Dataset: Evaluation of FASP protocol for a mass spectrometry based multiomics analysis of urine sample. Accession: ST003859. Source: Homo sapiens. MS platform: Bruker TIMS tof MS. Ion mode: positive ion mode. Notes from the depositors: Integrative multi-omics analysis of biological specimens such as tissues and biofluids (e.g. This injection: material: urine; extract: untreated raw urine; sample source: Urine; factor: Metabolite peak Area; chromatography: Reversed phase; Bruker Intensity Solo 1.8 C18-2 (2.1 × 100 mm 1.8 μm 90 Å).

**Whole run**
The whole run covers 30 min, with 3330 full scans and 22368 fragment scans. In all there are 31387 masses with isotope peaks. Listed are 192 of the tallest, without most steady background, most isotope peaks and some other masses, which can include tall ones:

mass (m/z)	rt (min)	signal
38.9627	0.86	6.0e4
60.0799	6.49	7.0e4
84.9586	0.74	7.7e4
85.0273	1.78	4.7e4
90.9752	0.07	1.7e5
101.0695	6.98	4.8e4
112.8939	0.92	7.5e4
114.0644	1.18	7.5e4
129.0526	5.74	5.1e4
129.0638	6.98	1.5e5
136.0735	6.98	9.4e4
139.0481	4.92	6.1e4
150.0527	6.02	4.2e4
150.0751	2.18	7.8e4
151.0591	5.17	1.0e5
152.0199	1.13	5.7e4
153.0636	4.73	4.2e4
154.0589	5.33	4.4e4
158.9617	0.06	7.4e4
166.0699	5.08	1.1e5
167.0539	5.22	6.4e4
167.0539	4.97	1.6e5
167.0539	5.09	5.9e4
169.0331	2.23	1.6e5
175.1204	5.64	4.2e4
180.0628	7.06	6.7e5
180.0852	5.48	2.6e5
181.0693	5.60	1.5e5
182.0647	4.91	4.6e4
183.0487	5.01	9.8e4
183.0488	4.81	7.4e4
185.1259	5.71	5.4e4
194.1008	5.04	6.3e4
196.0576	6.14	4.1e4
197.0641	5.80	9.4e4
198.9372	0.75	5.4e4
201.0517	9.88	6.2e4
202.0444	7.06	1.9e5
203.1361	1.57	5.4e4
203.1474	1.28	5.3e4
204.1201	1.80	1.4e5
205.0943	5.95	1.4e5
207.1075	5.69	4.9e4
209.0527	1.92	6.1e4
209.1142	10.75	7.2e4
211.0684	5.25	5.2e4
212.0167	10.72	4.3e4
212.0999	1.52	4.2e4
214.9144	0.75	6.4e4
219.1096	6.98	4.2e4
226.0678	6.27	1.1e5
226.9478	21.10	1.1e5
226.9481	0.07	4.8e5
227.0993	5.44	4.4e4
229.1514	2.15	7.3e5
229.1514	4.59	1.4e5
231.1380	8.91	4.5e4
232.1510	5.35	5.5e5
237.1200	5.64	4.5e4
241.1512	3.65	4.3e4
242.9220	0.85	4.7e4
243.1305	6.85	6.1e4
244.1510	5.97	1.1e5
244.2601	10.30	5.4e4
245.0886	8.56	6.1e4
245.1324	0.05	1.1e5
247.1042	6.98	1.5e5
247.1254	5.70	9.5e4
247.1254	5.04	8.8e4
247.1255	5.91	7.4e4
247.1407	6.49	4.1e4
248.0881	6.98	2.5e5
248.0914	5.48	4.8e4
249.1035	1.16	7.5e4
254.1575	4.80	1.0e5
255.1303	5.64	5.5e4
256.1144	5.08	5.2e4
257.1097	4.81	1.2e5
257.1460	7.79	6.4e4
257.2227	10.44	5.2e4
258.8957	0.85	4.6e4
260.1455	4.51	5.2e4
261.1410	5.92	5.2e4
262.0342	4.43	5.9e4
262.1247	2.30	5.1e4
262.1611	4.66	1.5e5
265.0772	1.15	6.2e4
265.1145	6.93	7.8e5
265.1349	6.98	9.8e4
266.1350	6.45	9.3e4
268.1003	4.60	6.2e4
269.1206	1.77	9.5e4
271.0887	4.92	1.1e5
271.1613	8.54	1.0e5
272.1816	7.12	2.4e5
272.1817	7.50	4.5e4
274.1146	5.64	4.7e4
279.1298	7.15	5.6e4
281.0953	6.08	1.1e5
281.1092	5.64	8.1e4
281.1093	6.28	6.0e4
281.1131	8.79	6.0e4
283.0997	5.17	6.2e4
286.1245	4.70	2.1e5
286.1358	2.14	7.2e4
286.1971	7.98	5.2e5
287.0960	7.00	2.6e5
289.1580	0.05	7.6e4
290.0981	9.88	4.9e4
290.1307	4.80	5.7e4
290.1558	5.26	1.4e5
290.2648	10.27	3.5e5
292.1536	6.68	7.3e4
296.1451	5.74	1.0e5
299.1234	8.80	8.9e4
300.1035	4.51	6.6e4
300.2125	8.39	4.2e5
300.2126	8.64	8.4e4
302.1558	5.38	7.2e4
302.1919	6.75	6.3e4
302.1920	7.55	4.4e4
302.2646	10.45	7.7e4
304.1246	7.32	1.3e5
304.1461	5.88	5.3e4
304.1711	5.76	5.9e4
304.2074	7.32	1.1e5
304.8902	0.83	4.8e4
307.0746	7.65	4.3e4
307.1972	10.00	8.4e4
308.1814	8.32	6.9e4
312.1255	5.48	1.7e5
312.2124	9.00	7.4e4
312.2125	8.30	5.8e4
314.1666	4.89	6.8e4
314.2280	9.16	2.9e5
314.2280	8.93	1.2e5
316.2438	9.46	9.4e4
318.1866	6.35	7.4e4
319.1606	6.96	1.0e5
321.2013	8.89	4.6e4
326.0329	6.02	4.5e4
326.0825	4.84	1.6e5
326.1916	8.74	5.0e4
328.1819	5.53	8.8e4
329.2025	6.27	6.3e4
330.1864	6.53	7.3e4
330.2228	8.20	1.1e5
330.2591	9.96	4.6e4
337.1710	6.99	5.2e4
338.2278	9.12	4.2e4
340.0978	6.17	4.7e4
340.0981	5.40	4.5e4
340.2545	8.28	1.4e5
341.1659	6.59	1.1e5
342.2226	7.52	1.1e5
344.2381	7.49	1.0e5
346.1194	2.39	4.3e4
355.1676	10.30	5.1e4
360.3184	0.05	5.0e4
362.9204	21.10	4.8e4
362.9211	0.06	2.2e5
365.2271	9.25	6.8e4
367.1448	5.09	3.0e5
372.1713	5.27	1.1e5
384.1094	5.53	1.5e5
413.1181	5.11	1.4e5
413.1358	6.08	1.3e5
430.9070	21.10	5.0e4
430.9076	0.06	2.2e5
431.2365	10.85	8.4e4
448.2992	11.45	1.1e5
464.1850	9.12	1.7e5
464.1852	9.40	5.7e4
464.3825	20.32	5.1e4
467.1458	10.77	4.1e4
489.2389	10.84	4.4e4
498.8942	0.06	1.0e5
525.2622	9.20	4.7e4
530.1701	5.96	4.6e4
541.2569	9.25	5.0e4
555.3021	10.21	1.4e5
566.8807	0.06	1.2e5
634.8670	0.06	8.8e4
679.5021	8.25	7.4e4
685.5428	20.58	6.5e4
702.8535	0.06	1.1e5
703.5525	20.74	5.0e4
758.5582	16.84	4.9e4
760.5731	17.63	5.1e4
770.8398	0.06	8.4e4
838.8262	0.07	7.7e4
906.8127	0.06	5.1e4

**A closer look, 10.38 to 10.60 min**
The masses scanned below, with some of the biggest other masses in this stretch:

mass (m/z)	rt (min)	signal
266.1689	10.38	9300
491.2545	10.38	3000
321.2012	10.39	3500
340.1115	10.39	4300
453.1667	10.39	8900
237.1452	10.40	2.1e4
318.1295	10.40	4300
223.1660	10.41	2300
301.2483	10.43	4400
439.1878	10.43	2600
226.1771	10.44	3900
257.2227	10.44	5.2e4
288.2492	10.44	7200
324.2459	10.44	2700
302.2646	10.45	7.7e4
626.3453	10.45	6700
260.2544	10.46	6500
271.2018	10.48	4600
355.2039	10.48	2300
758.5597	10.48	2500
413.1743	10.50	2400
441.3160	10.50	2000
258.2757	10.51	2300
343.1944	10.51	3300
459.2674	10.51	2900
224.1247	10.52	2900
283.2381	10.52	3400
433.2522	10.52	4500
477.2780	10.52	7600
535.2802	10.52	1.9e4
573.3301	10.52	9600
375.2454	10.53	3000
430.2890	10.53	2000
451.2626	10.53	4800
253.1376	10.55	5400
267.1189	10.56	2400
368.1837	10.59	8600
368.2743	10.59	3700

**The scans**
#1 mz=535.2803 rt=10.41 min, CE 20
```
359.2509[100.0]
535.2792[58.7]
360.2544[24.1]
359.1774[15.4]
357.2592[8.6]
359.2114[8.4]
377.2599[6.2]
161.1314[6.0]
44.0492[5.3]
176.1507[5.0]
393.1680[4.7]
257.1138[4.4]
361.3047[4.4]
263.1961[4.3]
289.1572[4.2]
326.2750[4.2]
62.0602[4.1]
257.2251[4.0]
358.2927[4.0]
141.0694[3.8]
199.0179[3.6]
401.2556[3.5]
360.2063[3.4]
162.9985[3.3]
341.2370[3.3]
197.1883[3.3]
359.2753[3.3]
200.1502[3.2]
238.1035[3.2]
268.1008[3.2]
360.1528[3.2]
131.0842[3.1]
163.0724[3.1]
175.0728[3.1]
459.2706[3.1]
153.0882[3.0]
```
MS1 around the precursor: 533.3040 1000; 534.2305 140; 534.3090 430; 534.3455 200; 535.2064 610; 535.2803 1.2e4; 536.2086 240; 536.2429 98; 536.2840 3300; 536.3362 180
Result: Best ion formula, uncertain: C27H44NaO9+. A better scan would help confirm this.
Fragment ions:
- m/z 161.1314 C12H17+
- m/z 359.1774 C19H28NaO5+ (C8H16O4 lost)
- m/z 359.2509 C21H36NaO3+ (C6H8O6 lost)
- m/z 377.2599 C21H38NaO4+ (C6H6O5 lost)
- m/z 535.2792 C27H44NaO9+ precursor

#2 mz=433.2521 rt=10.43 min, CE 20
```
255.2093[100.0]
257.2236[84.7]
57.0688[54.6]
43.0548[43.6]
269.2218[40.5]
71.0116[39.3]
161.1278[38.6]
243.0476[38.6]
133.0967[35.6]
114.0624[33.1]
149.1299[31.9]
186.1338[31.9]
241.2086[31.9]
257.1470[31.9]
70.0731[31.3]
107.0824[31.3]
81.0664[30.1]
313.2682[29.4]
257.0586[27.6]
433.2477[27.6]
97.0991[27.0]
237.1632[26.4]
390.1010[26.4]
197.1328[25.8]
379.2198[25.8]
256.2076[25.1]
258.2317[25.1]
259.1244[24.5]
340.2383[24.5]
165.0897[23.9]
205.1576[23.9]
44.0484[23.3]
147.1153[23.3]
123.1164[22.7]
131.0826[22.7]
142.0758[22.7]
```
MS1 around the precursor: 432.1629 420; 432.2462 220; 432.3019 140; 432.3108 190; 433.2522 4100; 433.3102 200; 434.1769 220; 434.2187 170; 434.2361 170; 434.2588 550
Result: Best ion formula, uncertain: C25H37O6+. A better scan would help confirm this.
Fragment ions:
- m/z 43.0548 C3H7+
- m/z 57.0688 C4H9+
- m/z 71.0116 C3H3O2+
- m/z 97.0991 C7H13+
- m/z 123.1164 C9H15+
- m/z 147.1153 C11H15+
- m/z 149.1299 C11H17+
- m/z 165.0897 C10H13O2+
- m/z 197.1328 C15H17+
- m/z 205.1576 C14H21O+
- m/z 237.1632 C18H21+ (C7H16O6 lost)
- m/z 255.2093 C19H27+ (C6H10O6 lost)
- m/z 257.2236 C19H29+ (C6H8O6 lost)
- m/z 269.2218 C20H29+ (C5H8O6 lost)

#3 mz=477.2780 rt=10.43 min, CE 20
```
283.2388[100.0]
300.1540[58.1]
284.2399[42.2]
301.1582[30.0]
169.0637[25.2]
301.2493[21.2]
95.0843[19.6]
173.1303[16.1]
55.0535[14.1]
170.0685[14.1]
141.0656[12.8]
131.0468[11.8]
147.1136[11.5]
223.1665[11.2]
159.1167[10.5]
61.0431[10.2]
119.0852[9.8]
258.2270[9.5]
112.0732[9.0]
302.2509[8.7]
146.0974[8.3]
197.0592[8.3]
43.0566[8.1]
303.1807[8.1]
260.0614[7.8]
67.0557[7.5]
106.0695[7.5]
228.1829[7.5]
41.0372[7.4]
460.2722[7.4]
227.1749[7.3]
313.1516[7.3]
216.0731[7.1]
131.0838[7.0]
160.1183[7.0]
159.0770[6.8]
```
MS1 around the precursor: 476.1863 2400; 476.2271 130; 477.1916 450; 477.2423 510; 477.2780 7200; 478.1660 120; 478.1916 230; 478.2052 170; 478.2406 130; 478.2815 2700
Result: Best ion formula, uncertain: C27H41O7+. A better scan would help confirm this.
Fragment ions:
- m/z 41.0372 C3H5+
- m/z 55.0535 C4H7+
- m/z 67.0557 C5H7+
- m/z 95.0843 C7H11+
- m/z 119.0852 C9H11+
- m/z 131.0468 C9H7O+
- m/z 131.0838 C10H11+
- m/z 159.1167 C12H15+
- m/z 169.0637 C12H9O+
- m/z 173.1303 C13H17+
- m/z 197.0592 C13H9O2+
- m/z 223.1665 C14H23O2+
- m/z 283.2388 C21H31+ (C6H10O7 lost)
- m/z 301.2493 C21H33O+ (C6H8O6 lost)
- m/z 303.1807 C15H27O6+ (C12H14O lost)

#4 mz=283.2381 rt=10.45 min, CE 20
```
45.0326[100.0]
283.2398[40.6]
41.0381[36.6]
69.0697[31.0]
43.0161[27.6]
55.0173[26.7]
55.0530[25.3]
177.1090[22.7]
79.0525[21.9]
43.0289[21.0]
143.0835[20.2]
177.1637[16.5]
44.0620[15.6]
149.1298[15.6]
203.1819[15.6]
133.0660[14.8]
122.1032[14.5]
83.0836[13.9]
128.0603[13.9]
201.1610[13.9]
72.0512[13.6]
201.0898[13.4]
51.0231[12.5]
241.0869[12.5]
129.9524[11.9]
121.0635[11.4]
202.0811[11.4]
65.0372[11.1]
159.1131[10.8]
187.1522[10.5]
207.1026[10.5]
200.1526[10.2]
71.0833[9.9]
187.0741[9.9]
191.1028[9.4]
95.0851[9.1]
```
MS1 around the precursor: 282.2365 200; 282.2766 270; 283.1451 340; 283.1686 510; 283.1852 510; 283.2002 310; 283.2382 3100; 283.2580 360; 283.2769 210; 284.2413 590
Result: Comes out with scan 3, whose fragments include this mass, so it may be a piece broken off in the ion source. From this scan alone: Best ion formula, uncertain: C21H31+. Possibly formed in the source. Some main peaks are unassigned, so the spectrum may be mixed.

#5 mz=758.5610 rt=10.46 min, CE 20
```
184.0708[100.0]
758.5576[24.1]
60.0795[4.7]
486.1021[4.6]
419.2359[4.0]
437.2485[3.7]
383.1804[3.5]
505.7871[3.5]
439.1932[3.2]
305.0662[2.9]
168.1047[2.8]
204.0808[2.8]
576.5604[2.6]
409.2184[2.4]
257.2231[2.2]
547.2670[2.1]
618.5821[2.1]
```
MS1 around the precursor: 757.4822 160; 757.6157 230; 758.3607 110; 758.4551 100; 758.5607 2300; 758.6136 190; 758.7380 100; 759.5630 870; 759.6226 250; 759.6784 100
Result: Fragments are those of a phosphatidylcholine. Mass fits PC 34:2, C42H80NO8P, as [M+H]+.
Fragment ions:
- m/z 60.0795 C3H10N+
- m/z 184.0708 C5H15NO4P+
- m/z 758.5576 C42H81NO8P+ precursor

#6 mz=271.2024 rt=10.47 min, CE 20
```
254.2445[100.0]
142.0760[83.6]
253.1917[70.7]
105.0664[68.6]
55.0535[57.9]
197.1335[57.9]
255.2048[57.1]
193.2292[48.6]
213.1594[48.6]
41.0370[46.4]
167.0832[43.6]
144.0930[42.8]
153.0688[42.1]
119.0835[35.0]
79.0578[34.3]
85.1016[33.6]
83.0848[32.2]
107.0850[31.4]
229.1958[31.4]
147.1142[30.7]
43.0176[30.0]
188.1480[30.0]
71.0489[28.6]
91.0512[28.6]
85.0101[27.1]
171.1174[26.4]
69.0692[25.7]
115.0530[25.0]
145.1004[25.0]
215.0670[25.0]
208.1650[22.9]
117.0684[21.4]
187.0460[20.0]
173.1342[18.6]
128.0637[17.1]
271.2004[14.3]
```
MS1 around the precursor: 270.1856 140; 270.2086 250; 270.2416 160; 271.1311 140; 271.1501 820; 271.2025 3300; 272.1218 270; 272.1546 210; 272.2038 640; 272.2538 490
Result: Best ion formula, uncertain: C19H27O+. A better scan would help confirm this.
Fragment ions:
- m/z 41.0370 C3H5+
- m/z 43.0176 C2H3O+
- m/z 55.0535 C4H7+
- m/z 69.0692 C5H9+
- m/z 71.0489 C4H7O+
- m/z 83.0848 C6H11+ (C13H16O lost)
- m/z 85.1016 C6H13+ (C13H14O lost)
- m/z 107.0850 C8H11+ (C11H16O lost)
- m/z 115.0530 C9H7+ (C10H20O lost)
- m/z 117.0684 C9H9+ (C10H18O lost)
- m/z 119.0835 C9H11+ (C10H16O lost)
- m/z 145.1004 C11H13+ (C8H14O lost)
- m/z 171.1174 C13H15+ (C6H12O lost)
- m/z 197.1335 C15H17+ (C4H10O lost)
- m/z 229.1958 C17H25+ (C2H2O lost)
- m/z 253.1917 C19H25+ (H2O lost)

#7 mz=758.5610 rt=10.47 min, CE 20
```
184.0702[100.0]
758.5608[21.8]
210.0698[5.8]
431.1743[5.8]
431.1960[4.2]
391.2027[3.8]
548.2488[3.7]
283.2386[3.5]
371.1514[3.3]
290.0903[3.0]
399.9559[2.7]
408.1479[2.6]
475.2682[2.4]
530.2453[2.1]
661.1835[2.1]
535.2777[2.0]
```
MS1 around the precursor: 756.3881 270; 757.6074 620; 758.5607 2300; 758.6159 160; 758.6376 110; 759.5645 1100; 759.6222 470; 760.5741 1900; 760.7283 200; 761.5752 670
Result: [M+H]+ of PC 34:2, C42H80NO8P (rule-based lipid annotation).
Fragment ions:
- m/z 184.0702 C5H15NO4P+
- m/z 758.5608 C42H81NO8P+ precursor

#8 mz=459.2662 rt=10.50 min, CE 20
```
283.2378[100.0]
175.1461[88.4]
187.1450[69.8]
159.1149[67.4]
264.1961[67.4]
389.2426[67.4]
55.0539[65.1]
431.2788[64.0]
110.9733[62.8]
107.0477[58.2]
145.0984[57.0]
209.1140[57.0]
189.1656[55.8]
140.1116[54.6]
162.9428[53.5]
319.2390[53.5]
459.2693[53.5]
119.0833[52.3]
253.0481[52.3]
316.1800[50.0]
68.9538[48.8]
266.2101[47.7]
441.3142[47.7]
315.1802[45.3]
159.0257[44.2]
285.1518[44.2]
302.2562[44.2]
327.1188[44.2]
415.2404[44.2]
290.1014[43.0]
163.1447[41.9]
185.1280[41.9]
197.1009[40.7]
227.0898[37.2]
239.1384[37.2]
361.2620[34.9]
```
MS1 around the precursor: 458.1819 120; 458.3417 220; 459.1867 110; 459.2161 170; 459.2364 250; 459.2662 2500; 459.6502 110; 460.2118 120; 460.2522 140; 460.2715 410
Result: Best ion formula, uncertain: C27H39O6+. A better scan would help confirm this.

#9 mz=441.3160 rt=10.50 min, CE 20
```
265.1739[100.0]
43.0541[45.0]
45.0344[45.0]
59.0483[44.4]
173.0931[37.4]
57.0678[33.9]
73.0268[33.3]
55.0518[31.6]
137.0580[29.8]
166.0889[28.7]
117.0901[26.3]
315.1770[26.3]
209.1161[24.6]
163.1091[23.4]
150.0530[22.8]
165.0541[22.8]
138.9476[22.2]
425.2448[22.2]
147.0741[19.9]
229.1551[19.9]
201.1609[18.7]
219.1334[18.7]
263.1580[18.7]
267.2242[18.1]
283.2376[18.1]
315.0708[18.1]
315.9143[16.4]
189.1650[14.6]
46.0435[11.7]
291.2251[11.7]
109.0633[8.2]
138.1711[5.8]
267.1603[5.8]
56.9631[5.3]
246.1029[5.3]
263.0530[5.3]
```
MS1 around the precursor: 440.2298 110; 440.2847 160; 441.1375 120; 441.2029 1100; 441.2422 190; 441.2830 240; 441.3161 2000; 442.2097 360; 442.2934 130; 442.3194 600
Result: Fragments with one fitting formula: 147.0741 C5H11N2O3+, 73.0268 C3H5O2+, 59.0483 C3H7O+, 57.0678 C4H9+, 45.0344 C2H5O+, 43.0541 C3H7+.

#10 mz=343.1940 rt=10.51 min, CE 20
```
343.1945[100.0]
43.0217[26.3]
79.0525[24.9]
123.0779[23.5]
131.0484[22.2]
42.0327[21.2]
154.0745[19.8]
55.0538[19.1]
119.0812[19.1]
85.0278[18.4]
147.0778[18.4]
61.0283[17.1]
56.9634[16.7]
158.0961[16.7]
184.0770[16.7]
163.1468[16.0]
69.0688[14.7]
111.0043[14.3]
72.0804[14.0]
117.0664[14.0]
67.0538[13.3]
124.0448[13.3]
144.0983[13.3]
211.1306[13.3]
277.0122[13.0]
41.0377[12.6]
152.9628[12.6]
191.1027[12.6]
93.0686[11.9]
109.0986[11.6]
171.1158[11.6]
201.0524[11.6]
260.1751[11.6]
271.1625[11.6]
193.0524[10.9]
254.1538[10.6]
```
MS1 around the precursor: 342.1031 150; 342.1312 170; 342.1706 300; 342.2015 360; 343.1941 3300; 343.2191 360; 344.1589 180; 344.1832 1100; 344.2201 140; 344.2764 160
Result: Fragments with one fitting formula: 72.0804 C4H10N+, 69.0688 C5H9+, 61.0283 C2H5O2+, 55.0538 C4H7+, 42.0327 C2H4N+, 41.0377 C3H5+.

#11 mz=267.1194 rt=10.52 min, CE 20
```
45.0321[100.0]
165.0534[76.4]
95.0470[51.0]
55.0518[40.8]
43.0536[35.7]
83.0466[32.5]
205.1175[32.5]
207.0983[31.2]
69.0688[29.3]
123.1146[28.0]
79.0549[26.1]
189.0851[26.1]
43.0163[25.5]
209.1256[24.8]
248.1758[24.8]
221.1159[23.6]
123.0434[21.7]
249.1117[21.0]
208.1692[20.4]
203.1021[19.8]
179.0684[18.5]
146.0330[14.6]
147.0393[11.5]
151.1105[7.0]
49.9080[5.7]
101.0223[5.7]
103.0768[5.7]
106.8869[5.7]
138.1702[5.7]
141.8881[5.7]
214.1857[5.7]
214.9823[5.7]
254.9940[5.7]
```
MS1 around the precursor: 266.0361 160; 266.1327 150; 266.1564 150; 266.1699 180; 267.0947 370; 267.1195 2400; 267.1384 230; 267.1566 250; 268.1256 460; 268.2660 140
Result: Best ion formula, uncertain: C14H19O5+. A better scan would help confirm this.
Fragment ions:
- m/z 43.0163 C2H3O+
- m/z 43.0536 C3H7+
- m/z 45.0321 C2H5O+
- m/z 69.0688 C5H9+ (C9H10O5 lost)
- m/z 79.0549 C6H7+ (C8H12O5 lost)
- m/z 95.0470 C6H7O+ (C8H12O4 lost)
- m/z 101.0223 C4H5O3+ (C10H14O2 lost)
- m/z 123.0434 C7H7O2+ (C7H12O3 lost)
- m/z 123.1146 C9H15+ (C5H4O5 lost)
- m/z 151.1105 C10H15O+ (C4H4O4 lost)
- m/z 165.0534 C9H9O3+ (C5H10O2 lost)
- m/z 179.0684 C10H11O3+ (C4H8O2 lost)
- m/z 207.0983 C12H15O3+ (C2H4O2 lost)
- m/z 221.1159 C13H17O3+ (CH2O2 lost)
- m/z 249.1117 C14H17O4+ (H2O lost)

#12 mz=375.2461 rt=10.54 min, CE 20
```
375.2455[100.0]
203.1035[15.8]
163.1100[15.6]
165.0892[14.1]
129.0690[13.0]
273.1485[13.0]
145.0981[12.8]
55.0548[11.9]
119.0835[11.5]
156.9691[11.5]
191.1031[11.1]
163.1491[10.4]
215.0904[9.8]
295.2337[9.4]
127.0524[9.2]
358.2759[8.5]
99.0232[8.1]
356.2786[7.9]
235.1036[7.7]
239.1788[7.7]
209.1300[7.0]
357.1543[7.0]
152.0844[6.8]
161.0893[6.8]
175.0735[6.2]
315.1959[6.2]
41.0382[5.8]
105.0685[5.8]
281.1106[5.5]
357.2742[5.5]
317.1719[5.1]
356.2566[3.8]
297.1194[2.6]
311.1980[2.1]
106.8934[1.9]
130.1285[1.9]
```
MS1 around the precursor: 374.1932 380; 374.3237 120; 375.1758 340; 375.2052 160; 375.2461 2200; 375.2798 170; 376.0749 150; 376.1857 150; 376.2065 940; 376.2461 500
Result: Fragments with one fitting formula: 163.1491 C12H19+, 55.0548 C4H7+, 41.0382 C3H5+. Tentative formulas, best first: C18H35N2O6+ 0.18.

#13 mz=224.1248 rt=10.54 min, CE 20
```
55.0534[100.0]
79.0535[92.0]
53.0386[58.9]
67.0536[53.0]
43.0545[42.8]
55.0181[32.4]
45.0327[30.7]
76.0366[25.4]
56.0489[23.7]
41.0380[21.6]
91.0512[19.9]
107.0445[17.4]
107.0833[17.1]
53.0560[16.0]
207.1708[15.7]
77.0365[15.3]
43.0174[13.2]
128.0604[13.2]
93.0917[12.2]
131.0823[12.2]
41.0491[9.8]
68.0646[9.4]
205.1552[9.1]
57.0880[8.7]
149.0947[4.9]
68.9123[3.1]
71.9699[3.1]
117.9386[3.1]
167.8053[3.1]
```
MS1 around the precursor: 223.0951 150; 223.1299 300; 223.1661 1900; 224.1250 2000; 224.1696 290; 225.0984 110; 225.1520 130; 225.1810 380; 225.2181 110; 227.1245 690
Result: Ion formula C12H18NO3+; adduct and structure open. A better scan would help confirm this.
Fragment ions:
- m/z 41.0380 C3H5+ (C9H13NO3 lost)
- m/z 43.0174 C2H3O+ (C10H15NO2 lost)
- m/z 43.0545 C3H7+ (C9H11NO3 lost)
- m/z 45.0327 C2H5O+ (C10H13NO2 lost)
- m/z 53.0386 C4H5+ (C8H13NO3 lost)
- m/z 55.0181 C3H3O+ (C9H15NO2 lost)
- m/z 55.0534 C4H7+ (C8H11NO3 lost)
- m/z 56.0489 C3H6N+ (C9H12O3 lost)
- m/z 67.0536 C5H7+ (C7H11NO3 lost)
- m/z 77.0365 C6H5+ (C6H13NO3 lost)
- m/z 79.0535 C6H7+ (C6H11NO3 lost)
- m/z 107.0833 C8H11+ (C4H7NO3 lost)
- m/z 149.0947 C10H13O+ (C2H5NO2 lost)

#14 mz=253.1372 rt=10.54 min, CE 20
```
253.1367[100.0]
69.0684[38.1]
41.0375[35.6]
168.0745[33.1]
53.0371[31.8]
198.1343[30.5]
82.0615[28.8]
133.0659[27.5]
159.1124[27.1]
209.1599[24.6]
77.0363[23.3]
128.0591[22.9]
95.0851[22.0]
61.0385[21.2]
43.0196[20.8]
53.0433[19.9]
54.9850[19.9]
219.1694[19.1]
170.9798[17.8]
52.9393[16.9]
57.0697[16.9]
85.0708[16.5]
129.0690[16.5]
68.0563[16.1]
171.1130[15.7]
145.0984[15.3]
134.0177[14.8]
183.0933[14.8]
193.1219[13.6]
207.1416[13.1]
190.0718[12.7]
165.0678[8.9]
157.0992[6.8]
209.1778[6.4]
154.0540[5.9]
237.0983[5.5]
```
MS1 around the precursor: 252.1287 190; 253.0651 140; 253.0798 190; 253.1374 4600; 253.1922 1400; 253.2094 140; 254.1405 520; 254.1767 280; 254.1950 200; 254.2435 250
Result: Fragments with one fitting formula: 69.0684 C5H9+, 57.0697 C4H9+, 41.0375 C3H5+.

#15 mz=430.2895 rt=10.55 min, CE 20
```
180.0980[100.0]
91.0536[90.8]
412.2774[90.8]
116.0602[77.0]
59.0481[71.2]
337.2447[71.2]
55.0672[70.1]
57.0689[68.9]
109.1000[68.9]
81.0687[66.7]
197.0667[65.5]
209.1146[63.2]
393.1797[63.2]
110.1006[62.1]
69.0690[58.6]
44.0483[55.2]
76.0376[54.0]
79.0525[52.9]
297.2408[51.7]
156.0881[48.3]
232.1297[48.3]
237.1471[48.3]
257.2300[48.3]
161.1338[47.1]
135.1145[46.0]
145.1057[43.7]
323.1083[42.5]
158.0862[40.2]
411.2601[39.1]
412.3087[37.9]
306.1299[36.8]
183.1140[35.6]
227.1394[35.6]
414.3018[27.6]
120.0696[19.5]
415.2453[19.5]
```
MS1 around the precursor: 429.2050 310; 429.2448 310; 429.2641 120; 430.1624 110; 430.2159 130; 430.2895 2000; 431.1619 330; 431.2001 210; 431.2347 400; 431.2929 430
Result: Neutral losses: H2O to 412.2774. Tentative formulas, best first: C21H40N3O6+ 0.51. The first would be C21H39N3O6 as [M+H]+. If C21H40N3O6+: fragment formulas: 412.2774 C21H38N3O5+, 337.2447 C19H33N2O3+, 297.2408 C18H33O3+, 237.1471 C14H21O3+, 180.0980 C5H14N3O4+, 135.1145 C10H15+, 109.1000 C8H13+, 91.0536 C7H7+, 81.0687 C6H9+, 79.0525 C6H7+, 76.0376 C2H6NO2+, 69.0690 C5H9+, 59.0481 C3H7O+, 57.0689 C4H9+, 44.0483 C2H6N+.

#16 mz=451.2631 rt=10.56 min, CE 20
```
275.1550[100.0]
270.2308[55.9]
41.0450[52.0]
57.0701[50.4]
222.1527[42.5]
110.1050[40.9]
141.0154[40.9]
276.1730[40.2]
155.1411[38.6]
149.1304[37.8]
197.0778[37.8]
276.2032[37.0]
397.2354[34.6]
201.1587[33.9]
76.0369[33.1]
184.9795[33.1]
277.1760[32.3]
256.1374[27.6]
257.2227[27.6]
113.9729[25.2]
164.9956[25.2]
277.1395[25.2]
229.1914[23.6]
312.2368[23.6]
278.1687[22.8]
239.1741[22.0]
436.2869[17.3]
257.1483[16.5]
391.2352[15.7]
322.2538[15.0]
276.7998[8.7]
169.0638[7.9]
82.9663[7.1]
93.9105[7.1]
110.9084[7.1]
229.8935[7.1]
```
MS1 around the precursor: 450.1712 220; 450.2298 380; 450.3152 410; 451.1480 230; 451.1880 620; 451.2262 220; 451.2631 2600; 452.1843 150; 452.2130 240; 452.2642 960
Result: Neutral losses: 3 H2O to 397.2354. Fragments with one fitting formula: 57.0701 C4H9+.

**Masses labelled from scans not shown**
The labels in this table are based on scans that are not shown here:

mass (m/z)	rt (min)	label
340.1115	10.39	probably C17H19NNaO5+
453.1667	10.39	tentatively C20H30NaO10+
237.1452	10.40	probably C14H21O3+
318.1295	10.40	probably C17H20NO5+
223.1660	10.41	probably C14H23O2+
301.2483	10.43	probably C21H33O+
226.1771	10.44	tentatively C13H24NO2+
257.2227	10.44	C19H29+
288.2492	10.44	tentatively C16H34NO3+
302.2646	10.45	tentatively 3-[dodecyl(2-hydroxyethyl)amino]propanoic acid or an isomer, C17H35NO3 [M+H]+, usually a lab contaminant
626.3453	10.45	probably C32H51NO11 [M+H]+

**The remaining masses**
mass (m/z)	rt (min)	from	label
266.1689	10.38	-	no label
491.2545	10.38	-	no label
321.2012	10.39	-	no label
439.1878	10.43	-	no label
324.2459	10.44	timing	probably [M+Na]+ of the molecule that gives 302.2646 (C17H35NO3), usually a lab contaminant
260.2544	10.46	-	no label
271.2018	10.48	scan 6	tentatively C19H27O+
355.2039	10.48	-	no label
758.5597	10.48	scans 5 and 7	PC 34:2, C42H80NO8P [M+H]+
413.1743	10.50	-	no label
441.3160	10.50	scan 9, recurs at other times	no label (perhaps background, or a peak's tail)
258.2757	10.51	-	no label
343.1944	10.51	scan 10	no label
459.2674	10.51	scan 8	tentatively C27H39O6+
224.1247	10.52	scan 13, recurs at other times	probably C12H18NO3+ (perhaps background, or a peak's tail)
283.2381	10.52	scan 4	tentatively C21H31+ (the spectrum may be mixed)
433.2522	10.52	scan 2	tentatively C25H37O6+
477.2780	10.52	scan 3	tentatively C27H41O7+
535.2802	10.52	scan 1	tentatively C27H44NaO9+
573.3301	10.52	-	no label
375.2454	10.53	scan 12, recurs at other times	no label (perhaps background, or a peak's tail)
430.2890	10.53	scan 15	no label
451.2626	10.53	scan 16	no label
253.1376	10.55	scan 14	no label
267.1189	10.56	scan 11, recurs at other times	tentatively C14H19O5+ (perhaps background, or a peak's tail)
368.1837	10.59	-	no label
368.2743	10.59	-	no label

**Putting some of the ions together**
- At 10.45 min, 2 masses probably come from one molecule, tentatively 3-[dodecyl(2-hydroxyethyl)amino]propanoic acid or an isomer (C17H35NO3), usually a lab contaminant: 302.2646 [M+H]+ and 324.2459 [M+Na]+.